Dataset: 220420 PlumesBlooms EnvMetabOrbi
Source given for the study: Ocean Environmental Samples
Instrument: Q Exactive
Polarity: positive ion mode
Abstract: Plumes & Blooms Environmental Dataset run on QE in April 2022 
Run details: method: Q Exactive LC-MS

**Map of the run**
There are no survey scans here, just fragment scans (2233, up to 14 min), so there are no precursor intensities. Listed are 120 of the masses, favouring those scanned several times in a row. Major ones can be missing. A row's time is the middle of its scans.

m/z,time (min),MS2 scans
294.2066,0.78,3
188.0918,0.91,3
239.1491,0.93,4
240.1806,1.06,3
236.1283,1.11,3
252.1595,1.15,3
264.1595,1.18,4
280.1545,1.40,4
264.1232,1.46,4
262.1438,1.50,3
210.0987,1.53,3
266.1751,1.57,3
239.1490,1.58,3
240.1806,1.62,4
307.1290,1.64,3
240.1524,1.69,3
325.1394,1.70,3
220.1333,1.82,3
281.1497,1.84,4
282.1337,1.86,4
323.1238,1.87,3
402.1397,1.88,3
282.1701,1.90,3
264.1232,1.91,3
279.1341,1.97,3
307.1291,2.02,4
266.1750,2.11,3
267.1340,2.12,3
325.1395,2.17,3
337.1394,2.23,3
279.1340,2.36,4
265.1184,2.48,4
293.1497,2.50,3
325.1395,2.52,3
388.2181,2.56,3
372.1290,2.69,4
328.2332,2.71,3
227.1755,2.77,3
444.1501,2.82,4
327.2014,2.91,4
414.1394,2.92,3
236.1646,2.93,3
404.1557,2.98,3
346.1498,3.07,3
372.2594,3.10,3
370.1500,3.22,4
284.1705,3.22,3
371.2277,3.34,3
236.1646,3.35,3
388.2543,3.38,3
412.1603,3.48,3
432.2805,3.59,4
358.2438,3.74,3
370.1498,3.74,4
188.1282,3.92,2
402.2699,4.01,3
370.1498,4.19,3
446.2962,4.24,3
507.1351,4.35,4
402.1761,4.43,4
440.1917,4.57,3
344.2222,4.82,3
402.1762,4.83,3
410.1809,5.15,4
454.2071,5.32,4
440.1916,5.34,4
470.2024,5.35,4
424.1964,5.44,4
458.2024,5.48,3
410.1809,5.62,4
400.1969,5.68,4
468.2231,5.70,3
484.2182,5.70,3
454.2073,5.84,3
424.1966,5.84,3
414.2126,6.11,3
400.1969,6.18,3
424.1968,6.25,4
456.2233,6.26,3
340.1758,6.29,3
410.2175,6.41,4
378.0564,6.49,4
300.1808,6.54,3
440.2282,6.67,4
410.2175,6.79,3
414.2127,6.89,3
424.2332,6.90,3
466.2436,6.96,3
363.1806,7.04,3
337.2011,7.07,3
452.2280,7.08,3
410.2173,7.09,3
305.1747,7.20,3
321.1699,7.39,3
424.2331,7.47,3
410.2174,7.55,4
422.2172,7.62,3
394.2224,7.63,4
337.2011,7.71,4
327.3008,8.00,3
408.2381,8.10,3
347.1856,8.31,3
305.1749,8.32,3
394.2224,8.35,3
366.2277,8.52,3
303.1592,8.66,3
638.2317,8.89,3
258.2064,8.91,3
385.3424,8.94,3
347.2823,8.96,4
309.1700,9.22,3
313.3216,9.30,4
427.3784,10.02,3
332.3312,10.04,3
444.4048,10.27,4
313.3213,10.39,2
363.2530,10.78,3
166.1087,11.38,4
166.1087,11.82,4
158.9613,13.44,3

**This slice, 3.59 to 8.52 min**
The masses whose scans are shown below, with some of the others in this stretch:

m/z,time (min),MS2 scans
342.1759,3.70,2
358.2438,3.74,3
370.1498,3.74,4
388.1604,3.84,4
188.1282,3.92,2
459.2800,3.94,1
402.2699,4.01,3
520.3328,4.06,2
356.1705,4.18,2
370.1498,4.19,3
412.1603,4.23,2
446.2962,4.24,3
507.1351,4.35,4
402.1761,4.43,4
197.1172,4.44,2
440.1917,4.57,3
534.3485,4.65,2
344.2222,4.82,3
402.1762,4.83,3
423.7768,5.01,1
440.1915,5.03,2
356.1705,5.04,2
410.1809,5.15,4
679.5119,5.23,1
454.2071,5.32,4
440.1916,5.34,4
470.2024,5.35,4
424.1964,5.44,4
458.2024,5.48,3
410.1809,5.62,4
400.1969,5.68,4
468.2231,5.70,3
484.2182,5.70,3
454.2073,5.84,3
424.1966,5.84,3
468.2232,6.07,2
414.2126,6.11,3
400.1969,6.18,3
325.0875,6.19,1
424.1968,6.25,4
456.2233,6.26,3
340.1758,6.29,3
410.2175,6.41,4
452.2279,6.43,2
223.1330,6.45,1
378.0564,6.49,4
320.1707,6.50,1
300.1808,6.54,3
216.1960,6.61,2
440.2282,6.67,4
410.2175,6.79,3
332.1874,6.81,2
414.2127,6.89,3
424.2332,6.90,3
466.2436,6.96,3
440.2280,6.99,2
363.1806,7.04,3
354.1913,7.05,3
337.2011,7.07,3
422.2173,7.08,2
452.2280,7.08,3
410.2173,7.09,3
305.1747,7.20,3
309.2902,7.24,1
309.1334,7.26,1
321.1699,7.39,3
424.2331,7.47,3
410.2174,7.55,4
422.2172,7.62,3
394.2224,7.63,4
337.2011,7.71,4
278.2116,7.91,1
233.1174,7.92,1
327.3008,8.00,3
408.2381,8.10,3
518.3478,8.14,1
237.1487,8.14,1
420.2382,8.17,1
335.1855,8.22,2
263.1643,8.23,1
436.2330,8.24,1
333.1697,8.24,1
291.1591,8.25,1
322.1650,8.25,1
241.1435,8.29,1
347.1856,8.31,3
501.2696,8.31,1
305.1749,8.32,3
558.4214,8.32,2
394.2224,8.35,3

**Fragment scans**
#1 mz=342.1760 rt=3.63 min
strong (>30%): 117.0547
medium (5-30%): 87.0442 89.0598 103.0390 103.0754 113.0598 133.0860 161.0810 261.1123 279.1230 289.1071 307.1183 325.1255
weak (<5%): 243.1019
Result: [M+NH4]+ of C13H24O9; a weak lead is COC(=O)COCCOCCOCCOCCOCC(=O)O or something close to it. Likely class: Carboxylic acids and derivatives.
Structure candidates for C13H24O9 [M+NH4]+, most likely first: COC(=O)COCCOCCOCCOCCOCC(=O)O (0.24) | other (0.76)
Peak assignments: 87.0442: C4H7O2+ | 89.0598: C4H9O2+ | 103.0390: C4H7O3+ | 103.0754: C5H11O2+ | 113.0598: C6H9O2+ | 117.0547: C5H9O3+ | 133.0860: C6H13O3+ | 161.0810: C7H13O4+ (C6H15NO5 lost)

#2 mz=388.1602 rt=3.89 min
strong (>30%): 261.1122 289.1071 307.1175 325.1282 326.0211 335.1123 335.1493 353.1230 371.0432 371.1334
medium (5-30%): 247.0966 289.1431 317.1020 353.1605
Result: Ion C17H26NO9+, likely [M+NH4]+ of C17H22O9; structure open. Likely class: Prenol lipids.
Peak assignments: 247.0966: C14H15O4+ | 261.1122: C15H17O4+ | 289.1071: C16H17O5+ | 307.1175: C16H19O6+ | 317.1020: C17H17O6+ | 325.1282: C16H21O7+ (CH5NO2 lost) | 335.1123: C17H19O7+ (2 H2O + NH3 lost) | 353.1230: C17H21O8+ (H2O + NH3 lost) | 371.1334: C17H23O9+ (NH3 lost)

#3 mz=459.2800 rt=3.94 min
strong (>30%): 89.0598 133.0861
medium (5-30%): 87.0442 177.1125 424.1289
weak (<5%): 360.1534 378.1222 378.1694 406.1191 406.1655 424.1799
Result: Likely decaethylene glycol, OCCOCCOCCOCCOCCOCCOCCOCCOCCOCCO (C20H42O11, [M+H]+). Likely class: Organooxygen compounds.
Structure candidates for C20H42O11 [M+H]+, most likely first: decaethylene glycol, OCCOCCOCCOCCOCCOCCOCCOCCOCCOCCO (0.88) | other (0.12)
Peak assignments: 87.0442: C4H7O2+ | 89.0598: C4H9O2+ (piece *CCOCCO) | 133.0861: C6H13O3+ (piece *CCOCCOCCO) | 177.1125: C8H17O4+ (piece *CCOCCOCCOCCO)

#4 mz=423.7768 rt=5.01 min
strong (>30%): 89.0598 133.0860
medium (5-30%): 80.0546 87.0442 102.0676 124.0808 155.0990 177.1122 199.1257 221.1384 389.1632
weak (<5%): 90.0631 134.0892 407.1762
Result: Fragments with one fitting formula: 133.0860 C6H13O3+, 89.0598 C4H9O2+, 87.0442 C4H7O2+. No confident formula. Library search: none.

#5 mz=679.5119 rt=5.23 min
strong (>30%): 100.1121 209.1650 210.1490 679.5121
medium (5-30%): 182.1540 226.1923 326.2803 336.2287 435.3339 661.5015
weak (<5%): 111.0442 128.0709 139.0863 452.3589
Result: [M+H]+ of C36H66N6O6; a weak lead is O=C1CCCCC(=O)NCCCCCCNC(=O)CCCCC(=O)NCCCCCCNC(=O)CCCCC(=O)NCCCCCCN1 or something close to it. Likely class: Lactams.
Structure candidates for C36H66N6O6 [M+H]+, most likely first: O=C1CCCCC(=O)NCCCCCCNC(=O)CCCCC(=O)NCCCCCCNC(=O)CCCCC(=O)NCCCCCCN1 (0.35) | other (0.65)
Peak assignments: 100.1121: C6H14N+ | 111.0442: C6H7O2+ | 128.0709: C6H10NO2+ | 139.0863: C7H11N2O+ | 182.1540: C11H20NO+ | 209.1650: C12H21N2O+ | 210.1490: C12H20NO2+ | 226.1923: C12H24N3O+ | 326.2803: C18H36N3O2+ | 336.2287: C18H30N3O3+ | 435.3339: C24H43N4O3+ | 452.3589: C24H46N5O3+ | 661.5015: C36H65N6O5+ (H2O lost) | 679.5121: C36H67N6O6+ (precursor)

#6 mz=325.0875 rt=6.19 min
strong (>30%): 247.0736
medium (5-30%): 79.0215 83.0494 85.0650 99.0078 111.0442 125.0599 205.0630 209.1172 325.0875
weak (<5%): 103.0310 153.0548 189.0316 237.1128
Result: Fragments with one fitting formula: 125.0599 C7H9O2+, 111.0442 C6H7O2+, 99.0078 C4H3O3+, 85.0650 C5H9O+, 83.0494 C5H7O+. No confident formula. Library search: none.

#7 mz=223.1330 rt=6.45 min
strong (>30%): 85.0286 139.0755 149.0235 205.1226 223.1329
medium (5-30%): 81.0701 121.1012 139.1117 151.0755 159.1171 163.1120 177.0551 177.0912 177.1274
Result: Ion C13H19O3+, likely [M+H]+ of C13H18O3; structure open.
Peak assignments: 81.0701: C6H9+ (C7H10O3 lost) | 85.0286: C4H5O2+ (C9H14O lost) | 121.1012: C9H13+ (C4H6O3 lost) | 139.0755: C8H11O2+ (C5H8O lost) | 139.1117: C9H15O+ (C4H4O2 lost) | 151.0755: C9H11O2+ (C4H8O lost) | 159.1171: C12H15+ (CH2O2 + H2O lost) | 163.1120: C11H15O+ (C2H4O2 lost) | 177.0912: C11H13O2+ (C2H6O lost) | 177.1274: C12H17O+ (CH2O2 lost) | 205.1226: C13H17O2+ (H2O lost) | 223.1329: C13H19O3+ (precursor)

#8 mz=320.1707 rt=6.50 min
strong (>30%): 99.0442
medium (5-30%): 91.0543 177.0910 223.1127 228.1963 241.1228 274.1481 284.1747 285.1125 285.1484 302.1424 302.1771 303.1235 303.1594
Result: Ion C14H26NO7+, likely [M+NH4]+ of C14H22O7; structure open. A better scan would help confirm this.
Peak assignments: 91.0543: C7H7+ | 99.0442: C5H7O2+ | 177.0910: C11H13O2+

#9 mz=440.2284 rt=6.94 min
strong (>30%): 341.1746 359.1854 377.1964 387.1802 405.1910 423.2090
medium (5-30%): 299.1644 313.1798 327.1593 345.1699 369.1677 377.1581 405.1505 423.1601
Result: Ion C22H34NO8+, likely [M+NH4]+ of C22H30O8; structure open.
Peak assignments: 299.1644: C19H23O3+ | 313.1798: C20H25O3+ | 327.1593: C20H23O4+ | 341.1746: C21H25O4+ | 345.1699: C20H25O5+ | 359.1854: C21H27O5+ | 377.1964: C21H29O6+ (CH5NO2 lost) | 387.1802: C22H27O6+ (2 H2O + NH3 lost) | 405.1910: C22H29O7+ (H2O + NH3 lost)

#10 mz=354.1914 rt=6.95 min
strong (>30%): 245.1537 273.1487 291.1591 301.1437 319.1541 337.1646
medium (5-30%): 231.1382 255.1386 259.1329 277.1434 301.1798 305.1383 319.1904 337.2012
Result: Ion C18H28NO6+, likely [M+NH4]+ of C18H24O6; structure open.
Peak assignments: 231.1382: C15H19O2+ (C3H9NO4 lost) | 245.1537: C16H21O2+ (C2H7NO4 lost) | 255.1386: C17H19O2+ | 259.1329: C16H19O3+ | 273.1487: C17H21O3+ | 277.1434: C16H21O4+ (C2H7NO2 lost) | 291.1591: C17H23O4+ (CH5NO2 lost) | 301.1437: C18H21O4+ (2 H2O + NH3 lost) | 305.1383: C17H21O5+ | 319.1541: C18H23O5+ (H2O + NH3 lost) | 337.1646: C18H25O6+ (NH3 lost)

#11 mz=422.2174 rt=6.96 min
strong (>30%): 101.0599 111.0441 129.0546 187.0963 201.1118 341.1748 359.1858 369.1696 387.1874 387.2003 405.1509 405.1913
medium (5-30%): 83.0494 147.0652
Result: Ion C22H32NO7+, likely [M+NH4]+ of C22H28O7; structure open.
Peak assignments: 83.0494: C5H7O+ | 101.0599: C5H9O2+ | 111.0441: C6H7O2+ | 129.0546: C6H9O3+ | 147.0652: C6H11O4+ | 187.0963: C9H15O4+ | 201.1118: C10H17O4+ | 341.1748: C21H25O4+ | 359.1858: C21H27O5+ (CH5NO2 lost) | 369.1696: C22H25O5+ (2 H2O + NH3 lost) | 405.1913: C22H29O7+ (NH3 lost)

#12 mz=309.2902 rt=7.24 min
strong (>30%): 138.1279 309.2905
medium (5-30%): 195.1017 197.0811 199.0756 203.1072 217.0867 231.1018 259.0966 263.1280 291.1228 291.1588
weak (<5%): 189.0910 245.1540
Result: Tentative composition C19H37N2O+. This ion alone may not settle the call.

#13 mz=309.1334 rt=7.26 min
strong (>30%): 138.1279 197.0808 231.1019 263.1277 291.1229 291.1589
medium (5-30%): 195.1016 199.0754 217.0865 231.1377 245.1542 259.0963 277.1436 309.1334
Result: Ion C16H21O6+, likely [M+H]+ of C16H20O6; structure open.
Peak assignments: 195.1016: C11H15O3+ (C5H6O3 lost) | 197.0808: C10H13O4+ (C6H8O2 lost) | 199.0754: C13H11O2+ | 217.0865: C13H13O3+ (C3H8O3 lost) | 231.1019: C14H15O3+ (C2H6O3 lost) | 231.1377: C15H19O2+ (CH2O4 lost) | 259.0963: C15H15O4+ | 263.1277: C15H19O4+ (CH2O2 lost) | 291.1229: C16H19O5+ (H2O lost) | 309.1334: C16H21O6+ (precursor)

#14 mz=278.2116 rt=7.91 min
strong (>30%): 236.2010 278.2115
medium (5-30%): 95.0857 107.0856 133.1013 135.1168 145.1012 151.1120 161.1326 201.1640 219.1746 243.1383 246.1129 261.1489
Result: Ion C17H28NO2+, likely [M+H]+ of C17H27NO2; structure open.
Peak assignments: 95.0857: C7H11+ (C10H17NO2 lost) | 107.0856: C8H11+ (C9H17NO2 lost) | 133.1013: C10H13+ (C7H15NO2 lost) | 135.1168: C10H15+ (C7H13NO2 lost) | 145.1012: C11H13+ (C6H15NO2 lost) | 151.1120: C10H15O+ (C7H13NO lost) | 161.1326: C12H17+ (C5H11NO2 lost) | 201.1640: C15H21+ (C2H7NO2 lost) | 219.1746: C15H23O+ (C2H5NO lost) | 236.2010: C15H26NO+ (C2H2O lost) | 278.2115: C17H28NO2+ (precursor)

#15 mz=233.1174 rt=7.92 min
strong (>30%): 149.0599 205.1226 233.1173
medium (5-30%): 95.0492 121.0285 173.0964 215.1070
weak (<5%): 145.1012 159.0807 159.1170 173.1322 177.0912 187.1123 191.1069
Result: Ion formula C14H17O3+; adduct and structure open. Likely class: Organooxygen compounds.
Peak assignments: 95.0492: C6H7O+ (C8H10O2 lost) | 121.0285: C7H5O2+ (C7H12O lost) | 145.1012: C11H13+ (C3H4O3 lost) | 149.0599: C9H9O2+ (C5H8O lost) | 173.0964: C12H13O+ (C2H4O2 lost) | 177.0912: C11H13O2+ (C3H4O lost) | 187.1123: C13H15O+ (CH2O2 lost) | 205.1226: C13H17O2+ (CO lost) | 215.1070: C14H15O2+ (H2O lost) | 233.1173: C14H17O3+ (precursor)

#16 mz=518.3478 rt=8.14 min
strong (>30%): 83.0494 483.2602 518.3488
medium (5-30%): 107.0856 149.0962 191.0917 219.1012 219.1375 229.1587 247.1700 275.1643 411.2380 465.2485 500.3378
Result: Tentative composition C30H48NO6+.
Peak assignments: 83.0494: C5H7O+ | 107.0856: C8H11+ | 149.0962: C10H13O+ | 191.0917: C8H15O5+ | 219.1012: C13H15O3+ | 219.1375: C14H19O2+ | 229.1587: C16H21O+ | 247.1700: C16H23O2+ | 275.1643: C17H23O3+ | 500.3378: C30H46NO5+ (H2O lost) | 518.3488: C30H48NO6+ (precursor)

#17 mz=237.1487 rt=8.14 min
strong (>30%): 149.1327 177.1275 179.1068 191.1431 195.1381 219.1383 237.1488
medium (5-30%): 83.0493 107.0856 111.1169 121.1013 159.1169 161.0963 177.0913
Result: Level 3: related to the [M+H]+ ion of Valerenic acid, CC(=CC1CCC(C)C2CCC(C)=C12)C(=O)O, with +O -CH2 (+1.9793 Da). (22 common, 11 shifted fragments) Likely C14H20O3, observed as [M+H]+. The link is tentative.
Peak assignments: 83.0493: C5H7O+ (C9H14O2 lost) | 107.0856: C8H11+ (C6H10O3 lost) | 121.1013: C9H13+ (C5H8O3 lost) | 149.1327: C11H17+ (C3H4O3 lost) | 159.1169: C12H15+ (C2H6O3 lost) | 161.0963: C11H13O+ (C3H8O2 lost) | 177.0913: C11H13O2+ (C3H8O lost) | 179.1068: C11H15O2+ (C3H6O lost) | 191.1431: C13H19O+ (CH2O2 lost) | 219.1383: C14H19O2+ (H2O lost) | 237.1488: C14H21O3+ (precursor)

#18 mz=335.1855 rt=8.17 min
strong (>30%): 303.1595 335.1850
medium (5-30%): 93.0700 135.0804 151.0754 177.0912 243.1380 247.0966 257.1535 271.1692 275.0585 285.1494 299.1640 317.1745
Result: Ion formula C19H27O5+; adduct and structure open.
Peak assignments: 93.0700: C7H9+ | 135.0804: C9H11O+ | 151.0754: C9H11O2+ (C10H16O3 lost) | 177.0912: C11H13O2+ (C8H14O3 lost) | 243.1380: C16H19O2+ (C3H8O3 lost) | 247.0966: C14H15O4+ (C5H12O lost) | 257.1535: C17H21O2+ (C2H6O3 lost) | 271.1692: C18H23O2+ (CH2O2 + H2O lost) | 285.1494: C18H21O3+ | 299.1640: C19H23O3+ (2 H2O lost) | 303.1595: C18H23O4+ (CH4O lost) | 317.1745: C19H25O4+ (H2O lost) | 335.1850: C19H27O5+ (precursor)

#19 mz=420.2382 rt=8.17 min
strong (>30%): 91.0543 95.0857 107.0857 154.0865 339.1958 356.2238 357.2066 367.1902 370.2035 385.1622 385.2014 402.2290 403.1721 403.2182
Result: Ion formula C23H34NO6+; adduct and structure open.
Peak assignments: 91.0543: C7H7+ | 95.0857: C7H11+ | 107.0857: C8H11+ | 154.0865: C8H12NO2+ | 339.1958: C22H27O3+ | 357.2066: C22H29O4+ (CH5NO2 lost) | 367.1902: C23H27O4+ (2 H2O + NH3 lost) | 385.2014: C23H29O5+ (H2O + NH3 lost) | 402.2290: C23H32NO5+ (H2O lost)

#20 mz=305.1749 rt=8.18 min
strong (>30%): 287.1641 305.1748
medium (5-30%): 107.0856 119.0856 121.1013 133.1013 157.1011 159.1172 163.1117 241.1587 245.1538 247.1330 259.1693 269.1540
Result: Ion formula C18H25O4+; adduct and structure open.
Peak assignments: 107.0856: C8H11+ (C10H14O4 lost) | 119.0856: C9H11+ (C9H14O4 lost) | 121.1013: C9H13+ (C9H12O4 lost) | 133.1013: C10H13+ (C8H12O4 lost) | 157.1011: C12H13+ (C6H12O4 lost) | 159.1172: C12H15+ (C6H10O4 lost) | 163.1117: C11H15O+ (C7H10O3 lost) | 241.1587: C17H21O+ (CH2O2 + H2O lost) | 245.1538: C16H21O2+ (C2H4O2 lost) | 247.1330: C15H19O3+ (C3H6O lost) | 259.1693: C17H23O2+ (CH2O2 lost) | 269.1540: C18H21O2+ (2 H2O lost) | 287.1641: C18H23O3+ (H2O lost) | 305.1748: C18H25O4+ (precursor)

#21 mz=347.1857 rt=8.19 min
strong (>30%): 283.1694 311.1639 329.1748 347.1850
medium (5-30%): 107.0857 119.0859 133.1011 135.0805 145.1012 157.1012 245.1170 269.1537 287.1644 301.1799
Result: Ion formula C20H27O5+; adduct and structure open.
Peak assignments: 107.0857: C8H11+ | 119.0859: C9H11+ | 133.1011: C10H13+ | 135.0805: C9H11O+ | 145.1012: C11H13+ | 157.1012: C12H13+ (C8H14O5 lost) | 245.1170: C15H17O3+ (C5H10O2 lost) | 269.1537: C18H21O2+ (C2H6O3 lost) | 283.1694: C19H23O2+ (CH2O2 + H2O lost) | 287.1644: C18H23O3+ (C2H4O2 lost) | 301.1799: C19H25O3+ (CH2O2 lost) | 311.1639: C20H23O3+ (2 H2O lost) | 329.1748: C20H25O4+ (H2O lost) | 347.1850: C20H27O5+ (precursor)

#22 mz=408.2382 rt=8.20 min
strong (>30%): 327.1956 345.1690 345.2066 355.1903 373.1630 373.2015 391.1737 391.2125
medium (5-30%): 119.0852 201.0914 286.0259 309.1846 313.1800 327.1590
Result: Ion C22H34NO6+, likely [M+NH4]+ of C22H30O6; structure open.
Peak assignments: 119.0852: C9H11+ | 201.0914: C13H13O2+ | 309.1846: C21H25O2+ | 313.1800: C20H25O3+ | 327.1590: C20H23O4+ | 327.1956: C21H27O3+ | 345.1690: C20H25O5+ | 345.2066: C21H29O4+ (CH5NO2 lost) | 355.1903: C22H27O4+ (2 H2O + NH3 lost) | 373.2015: C22H29O5+ (H2O + NH3 lost) | 391.2125: C22H31O6+ (NH3 lost)

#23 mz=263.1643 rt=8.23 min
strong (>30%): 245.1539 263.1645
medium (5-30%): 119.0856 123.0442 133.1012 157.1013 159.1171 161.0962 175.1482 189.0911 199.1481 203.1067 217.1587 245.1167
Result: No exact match. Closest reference: parthenolide, C=C1C(=O)OC2C1CCC(C)=CCCC1(C)OC21 ([M+H]+ 249.1485), shifted by +14.0157 (+CH2). (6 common, 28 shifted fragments) Ion C16H23O3+, neutral C16H22O3. Most simply one more CH2 (methylated form or homolog), position undetermined. Treat the relationship as a lead only.
Peak assignments: 119.0856: C9H11+ (C7H12O3 lost) | 133.1012: C10H13+ (C6H10O3 lost) | 157.1013: C12H13+ (C4H10O3 lost) | 159.1171: C12H15+ (C4H8O3 lost) | 161.0962: C11H13O+ (C5H10O2 lost) | 175.1482: C13H19+ (C3H4O3 lost) | 189.0911: C12H13O2+ (C4H10O lost) | 199.1481: C15H19+ (CH2O2 + H2O lost) | 203.1067: C13H15O2+ (C3H8O lost) | 217.1587: C15H21O+ (CH2O2 lost) | 245.1539: C16H21O2+ (H2O lost) | 263.1645: C16H23O3+ (precursor)

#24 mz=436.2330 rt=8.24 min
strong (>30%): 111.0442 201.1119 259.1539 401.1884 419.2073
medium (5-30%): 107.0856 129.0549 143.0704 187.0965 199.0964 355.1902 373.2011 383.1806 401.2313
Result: Ion C23H34NO7+, likely [M+NH4]+ of C23H30O7; structure open.
Peak assignments: 107.0856: C8H11+ | 111.0442: C6H7O2+ | 129.0549: C6H9O3+ | 143.0704: C7H11O3+ | 187.0965: C9H15O4+ | 199.0964: C10H15O4+ | 201.1119: C10H17O4+ | 259.1539: C13H23O5+ (C10H11NO2 lost) | 355.1902: C22H27O4+ | 373.2011: C22H29O5+ (CH5NO2 lost) | 419.2073: C23H31O7+ (NH3 lost)

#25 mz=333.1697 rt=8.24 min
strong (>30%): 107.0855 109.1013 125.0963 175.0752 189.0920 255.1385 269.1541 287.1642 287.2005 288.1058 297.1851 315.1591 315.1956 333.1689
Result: Ion formula C19H25O5+; adduct and structure open.
Peak assignments: 107.0855: C8H11+ | 109.1013: C8H13+ | 125.0963: C8H13O+ | 175.0752: C11H11O2+ (C8H14O3 lost) | 189.0920: C12H13O2+ (C7H12O3 lost) | 255.1385: C17H19O2+ (C2H6O3 lost) | 269.1541: C18H21O2+ (CH2O2 + H2O lost) | 287.1642: C18H23O3+ (CH2O2 lost) | 315.1591: C19H23O4+ (H2O lost) | 333.1689: C19H25O5+ (precursor)

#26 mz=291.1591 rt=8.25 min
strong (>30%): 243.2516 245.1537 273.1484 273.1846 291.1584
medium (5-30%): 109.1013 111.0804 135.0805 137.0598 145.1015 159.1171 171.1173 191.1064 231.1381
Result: Ion formula C17H23O4+; adduct and structure open.
Peak assignments: 109.1013: C8H13+ (C9H10O4 lost) | 111.0804: C7H11O+ (C10H12O3 lost) | 135.0805: C9H11O+ (C8H12O3 lost) | 137.0598: C8H9O2+ (C9H14O2 lost) | 145.1015: C11H13+ (C6H10O4 lost) | 159.1171: C12H15+ (C5H8O4 lost) | 171.1173: C13H15+ (C4H8O4 lost) | 191.1064: C12H15O2+ (C5H8O2 lost) | 231.1381: C15H19O2+ (C2H4O2 lost) | 245.1537: C16H21O2+ (CH2O2 lost) | 273.1484: C17H21O3+ (H2O lost) | 291.1584: C17H23O4+ (precursor)

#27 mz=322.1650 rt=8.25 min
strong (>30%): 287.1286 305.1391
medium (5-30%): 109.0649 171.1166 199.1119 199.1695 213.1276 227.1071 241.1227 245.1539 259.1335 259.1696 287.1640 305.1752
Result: Ion C17H24NO5+, likely [M+NH4]+ of C17H20O5; structure open.
Peak assignments: 109.0649: C7H9O+ | 171.1166: C13H15+ (C4H9NO5 lost) | 199.1119: C14H15O+ (C3H9NO4 lost) | 213.1276: C15H17O+ (C2H7NO4 lost) | 227.1071: C15H15O2+ | 241.1227: C16H17O2+ | 245.1539: C16H21O2+ (CH3NO3 lost) | 259.1335: C16H19O3+ (CH5NO2 lost) | 287.1286: C17H19O4+ (H2O + NH3 lost) | 305.1391: C17H21O5+ (NH3 lost)

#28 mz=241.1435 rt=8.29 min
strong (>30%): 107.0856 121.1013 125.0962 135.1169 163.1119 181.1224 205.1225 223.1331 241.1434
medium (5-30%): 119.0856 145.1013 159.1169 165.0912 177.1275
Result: Ion C13H21O4+, likely [M+H]+ of C13H20O4; structure open.
Peak assignments: 107.0856: C8H11+ (C5H10O4 lost) | 119.0856: C9H11+ (C4H10O4 lost) | 121.1013: C9H13+ (C4H8O4 lost) | 125.0962: C8H13O+ (C5H8O3 lost) | 135.1169: C10H15+ (C3H6O4 lost) | 145.1013: C11H13+ | 159.1169: C12H15+ | 163.1119: C11H15O+ (C2H6O3 lost) | 165.0912: C10H13O2+ (C3H8O2 lost) | 177.1275: C12H17O+ (CH2O2 + H2O lost) | 181.1224: C11H17O2+ (C2H4O2 lost) | 205.1225: C13H17O2+ (2 H2O lost) | 223.1331: C13H19O3+ (H2O lost) | 241.1434: C13H21O4+ (precursor)

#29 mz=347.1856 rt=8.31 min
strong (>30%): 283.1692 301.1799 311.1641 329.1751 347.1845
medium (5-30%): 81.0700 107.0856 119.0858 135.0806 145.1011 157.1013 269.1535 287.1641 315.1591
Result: Ion formula C20H27O5+; adduct and structure open.
Peak assignments: 81.0700: C6H9+ | 107.0856: C8H11+ | 119.0858: C9H11+ | 135.0806: C9H11O+ | 145.1011: C11H13+ | 157.1013: C12H13+ (C8H14O5 lost) | 269.1535: C18H21O2+ (C2H6O3 lost) | 283.1692: C19H23O2+ (CH2O2 + H2O lost) | 287.1641: C18H23O3+ (C2H4O2 lost) | 301.1799: C19H25O3+ (CH2O2 lost) | 311.1641: C20H23O3+ (2 H2O lost) | 315.1591: C19H23O4+ (CH4O lost) | 329.1751: C20H25O4+ (H2O lost) | 347.1845: C20H27O5+ (precursor)

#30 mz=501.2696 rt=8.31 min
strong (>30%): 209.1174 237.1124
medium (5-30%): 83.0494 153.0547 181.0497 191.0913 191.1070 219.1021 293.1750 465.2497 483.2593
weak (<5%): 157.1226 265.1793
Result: Tentative composition C25H41O10+.
Peak assignments: 83.0494: C5H7O+ | 153.0547: C8H9O3+ | 181.0497: C9H9O4+ | 191.0913: C8H15O5+ | 191.1070: C12H15O2+ | 209.1174: C12H17O3+ | 219.1021: C13H15O3+ | 237.1124: C13H17O4+ | 265.1793: C16H25O3+ | 293.1750: C17H25O4+ | 465.2497: C25H37O8+ (2 H2O lost) | 483.2593: C25H39O9+ (H2O lost)

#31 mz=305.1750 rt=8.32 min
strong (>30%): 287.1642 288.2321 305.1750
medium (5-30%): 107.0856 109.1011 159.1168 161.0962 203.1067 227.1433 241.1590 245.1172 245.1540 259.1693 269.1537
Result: Ion formula C18H25O4+; adduct and structure open.
Peak assignments: 107.0856: C8H11+ (C10H14O4 lost) | 109.1011: C8H13+ (C10H12O4 lost) | 159.1168: C12H15+ (C6H10O4 lost) | 161.0962: C11H13O+ (C7H12O3 lost) | 203.1067: C13H15O2+ (C5H10O2 lost) | 227.1433: C16H19O+ (C2H6O3 lost) | 241.1590: C17H21O+ (CH2O2 + H2O lost) | 245.1172: C15H17O3+ (C3H8O lost) | 245.1540: C16H21O2+ (C2H4O2 lost) | 259.1693: C17H23O2+ (CH2O2 lost) | 269.1537: C18H21O2+ (2 H2O lost) | 287.1642: C18H23O3+ (H2O lost) | 305.1750: C18H25O4+ (precursor)

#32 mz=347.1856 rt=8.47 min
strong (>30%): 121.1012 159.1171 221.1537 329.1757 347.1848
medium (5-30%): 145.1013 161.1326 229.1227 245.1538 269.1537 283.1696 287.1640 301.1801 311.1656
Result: Ion formula C20H27O5+; adduct and structure open.
Peak assignments: 121.1012: C9H13+ | 145.1013: C11H13+ | 159.1171: C12H15+ (C8H12O5 lost) | 161.1326: C12H17+ (C8H10O5 lost) | 221.1537: C14H21O2+ (C6H6O3 lost) | 229.1227: C15H17O2+ (C5H10O3 lost) | 245.1538: C16H21O2+ (C4H6O3 lost) | 269.1537: C18H21O2+ (C2H6O3 lost) | 283.1696: C19H23O2+ (CH2O2 + H2O lost) | 287.1640: C18H23O3+ (C2H4O2 lost) | 301.1801: C19H25O3+ (CH2O2 lost) | 329.1757: C20H25O4+ (H2O lost) | 347.1848: C20H27O5+ (precursor)

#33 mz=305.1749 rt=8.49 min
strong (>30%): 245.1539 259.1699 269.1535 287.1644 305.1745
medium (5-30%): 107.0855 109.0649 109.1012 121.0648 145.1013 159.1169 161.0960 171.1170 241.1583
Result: Ion formula C18H25O4+; adduct and structure open.
Peak assignments: 107.0855: C8H11+ (C10H14O4 lost) | 109.0649: C7H9O+ (C11H16O3 lost) | 109.1012: C8H13+ (C10H12O4 lost) | 121.0648: C8H9O+ (C10H16O3 lost) | 145.1013: C11H13+ (C7H12O4 lost) | 159.1169: C12H15+ (C6H10O4 lost) | 161.0960: C11H13O+ (C7H12O3 lost) | 171.1170: C13H15+ (C5H10O4 lost) | 241.1583: C17H21O+ (CH2O2 + H2O lost) | 245.1539: C16H21O2+ (C2H4O2 lost) | 259.1699: C17H23O2+ (CH2O2 lost) | 269.1535: C18H21O2+ (2 H2O lost) | 287.1644: C18H23O3+ (H2O lost) | 305.1745: C18H25O4+ (precursor)

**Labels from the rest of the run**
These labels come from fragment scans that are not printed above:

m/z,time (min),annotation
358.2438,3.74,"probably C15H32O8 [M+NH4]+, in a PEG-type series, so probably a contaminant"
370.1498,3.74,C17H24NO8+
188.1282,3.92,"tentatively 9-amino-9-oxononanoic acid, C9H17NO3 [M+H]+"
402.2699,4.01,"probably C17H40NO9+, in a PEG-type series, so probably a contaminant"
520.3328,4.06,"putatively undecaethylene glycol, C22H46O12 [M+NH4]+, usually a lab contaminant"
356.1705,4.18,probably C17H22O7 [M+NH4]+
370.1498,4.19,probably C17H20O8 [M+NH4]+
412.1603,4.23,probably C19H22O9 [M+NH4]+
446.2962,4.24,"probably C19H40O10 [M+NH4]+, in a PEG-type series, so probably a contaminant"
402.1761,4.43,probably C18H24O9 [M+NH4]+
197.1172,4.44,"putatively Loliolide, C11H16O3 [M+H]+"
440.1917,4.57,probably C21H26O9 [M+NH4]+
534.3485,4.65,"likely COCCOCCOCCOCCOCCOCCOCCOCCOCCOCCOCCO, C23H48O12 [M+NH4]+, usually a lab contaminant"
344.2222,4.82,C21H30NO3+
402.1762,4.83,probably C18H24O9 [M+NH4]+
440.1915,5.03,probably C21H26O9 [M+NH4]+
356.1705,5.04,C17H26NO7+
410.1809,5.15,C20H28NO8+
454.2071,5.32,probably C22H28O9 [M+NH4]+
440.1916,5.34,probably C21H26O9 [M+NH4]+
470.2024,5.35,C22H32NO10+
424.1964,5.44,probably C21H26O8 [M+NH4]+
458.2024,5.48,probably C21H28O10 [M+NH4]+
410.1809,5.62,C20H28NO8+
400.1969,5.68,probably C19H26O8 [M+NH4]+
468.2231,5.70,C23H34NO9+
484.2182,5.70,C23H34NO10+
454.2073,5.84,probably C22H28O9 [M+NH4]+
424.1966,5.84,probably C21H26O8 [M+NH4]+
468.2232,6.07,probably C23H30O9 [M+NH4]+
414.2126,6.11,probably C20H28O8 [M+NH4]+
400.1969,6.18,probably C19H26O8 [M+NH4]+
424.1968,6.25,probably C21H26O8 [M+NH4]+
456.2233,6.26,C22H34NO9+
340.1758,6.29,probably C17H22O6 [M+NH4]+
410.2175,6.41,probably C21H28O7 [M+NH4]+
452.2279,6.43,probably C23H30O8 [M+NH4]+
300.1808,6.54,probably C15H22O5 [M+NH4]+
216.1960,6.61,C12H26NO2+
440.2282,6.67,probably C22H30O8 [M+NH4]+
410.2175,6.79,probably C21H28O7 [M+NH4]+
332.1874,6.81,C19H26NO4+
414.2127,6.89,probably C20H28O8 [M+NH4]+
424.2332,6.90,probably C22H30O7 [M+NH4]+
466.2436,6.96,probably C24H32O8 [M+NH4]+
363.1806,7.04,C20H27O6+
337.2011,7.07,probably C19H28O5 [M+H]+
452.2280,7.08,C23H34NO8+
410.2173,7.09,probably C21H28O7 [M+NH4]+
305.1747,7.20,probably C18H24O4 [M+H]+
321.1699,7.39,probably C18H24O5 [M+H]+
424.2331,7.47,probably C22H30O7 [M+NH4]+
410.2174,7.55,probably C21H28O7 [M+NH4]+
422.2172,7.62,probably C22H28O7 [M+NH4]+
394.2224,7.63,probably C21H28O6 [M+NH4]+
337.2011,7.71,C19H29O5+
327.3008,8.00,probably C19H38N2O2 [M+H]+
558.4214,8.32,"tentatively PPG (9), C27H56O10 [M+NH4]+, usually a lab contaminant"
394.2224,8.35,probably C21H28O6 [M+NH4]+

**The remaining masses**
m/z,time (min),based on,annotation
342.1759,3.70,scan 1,"tentatively COC(=O)COCCOCCOCCOCCOCC(=O)O or an isomer, C13H24O9 [M+NH4]+, usually a lab contaminant"
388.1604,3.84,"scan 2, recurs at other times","probably C17H22O9 [M+NH4]+ (perhaps background, or a peak's tail)"
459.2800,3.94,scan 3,"likely decaethylene glycol, C20H42O11 [M+H]+, usually a lab contaminant"
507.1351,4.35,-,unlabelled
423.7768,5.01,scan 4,unlabelled
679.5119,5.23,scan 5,"tentatively O=C1CCCCC(=O)NCCCCCCNC(=O)CCCCC(=O)NCCCCCCNC(=O)CCCCC(=O)NCCCCCCN1 or an isomer, C36H66N6O6 [M+H]+, usually a lab contaminant"
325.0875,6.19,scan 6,unlabelled
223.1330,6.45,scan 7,probably C13H18O3 [M+H]+
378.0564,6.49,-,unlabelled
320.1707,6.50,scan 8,probably C14H22O7 [M+NH4]+
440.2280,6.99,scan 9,probably C22H30O8 [M+NH4]+
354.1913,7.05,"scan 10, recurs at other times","probably C18H24O6 [M+NH4]+ (perhaps background, or a peak's tail)"
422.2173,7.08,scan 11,probably C22H28O7 [M+NH4]+
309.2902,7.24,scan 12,tentatively C19H37N2O+
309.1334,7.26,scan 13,probably C16H20O6 [M+H]+
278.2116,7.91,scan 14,probably C17H27NO2 [M+H]+
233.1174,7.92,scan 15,C14H17O3+
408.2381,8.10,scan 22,probably C22H30O6 [M+NH4]+
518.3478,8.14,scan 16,tentatively C30H48NO6+
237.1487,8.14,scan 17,probably C14H20O3 [M+H]+
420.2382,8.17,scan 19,C23H34NO6+
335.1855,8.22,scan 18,C19H27O5+
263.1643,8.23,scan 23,probably C16H22O3 [M+H]+
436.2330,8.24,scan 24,probably C23H30O7 [M+NH4]+
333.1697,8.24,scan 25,C19H25O5+
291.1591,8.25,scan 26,C17H23O4+
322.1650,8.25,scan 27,probably C17H20O5 [M+NH4]+
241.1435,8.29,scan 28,probably C13H20O4 [M+H]+
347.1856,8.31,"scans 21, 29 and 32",C20H27O5+
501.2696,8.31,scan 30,tentatively C25H41O10+
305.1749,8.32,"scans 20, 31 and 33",C18H25O4+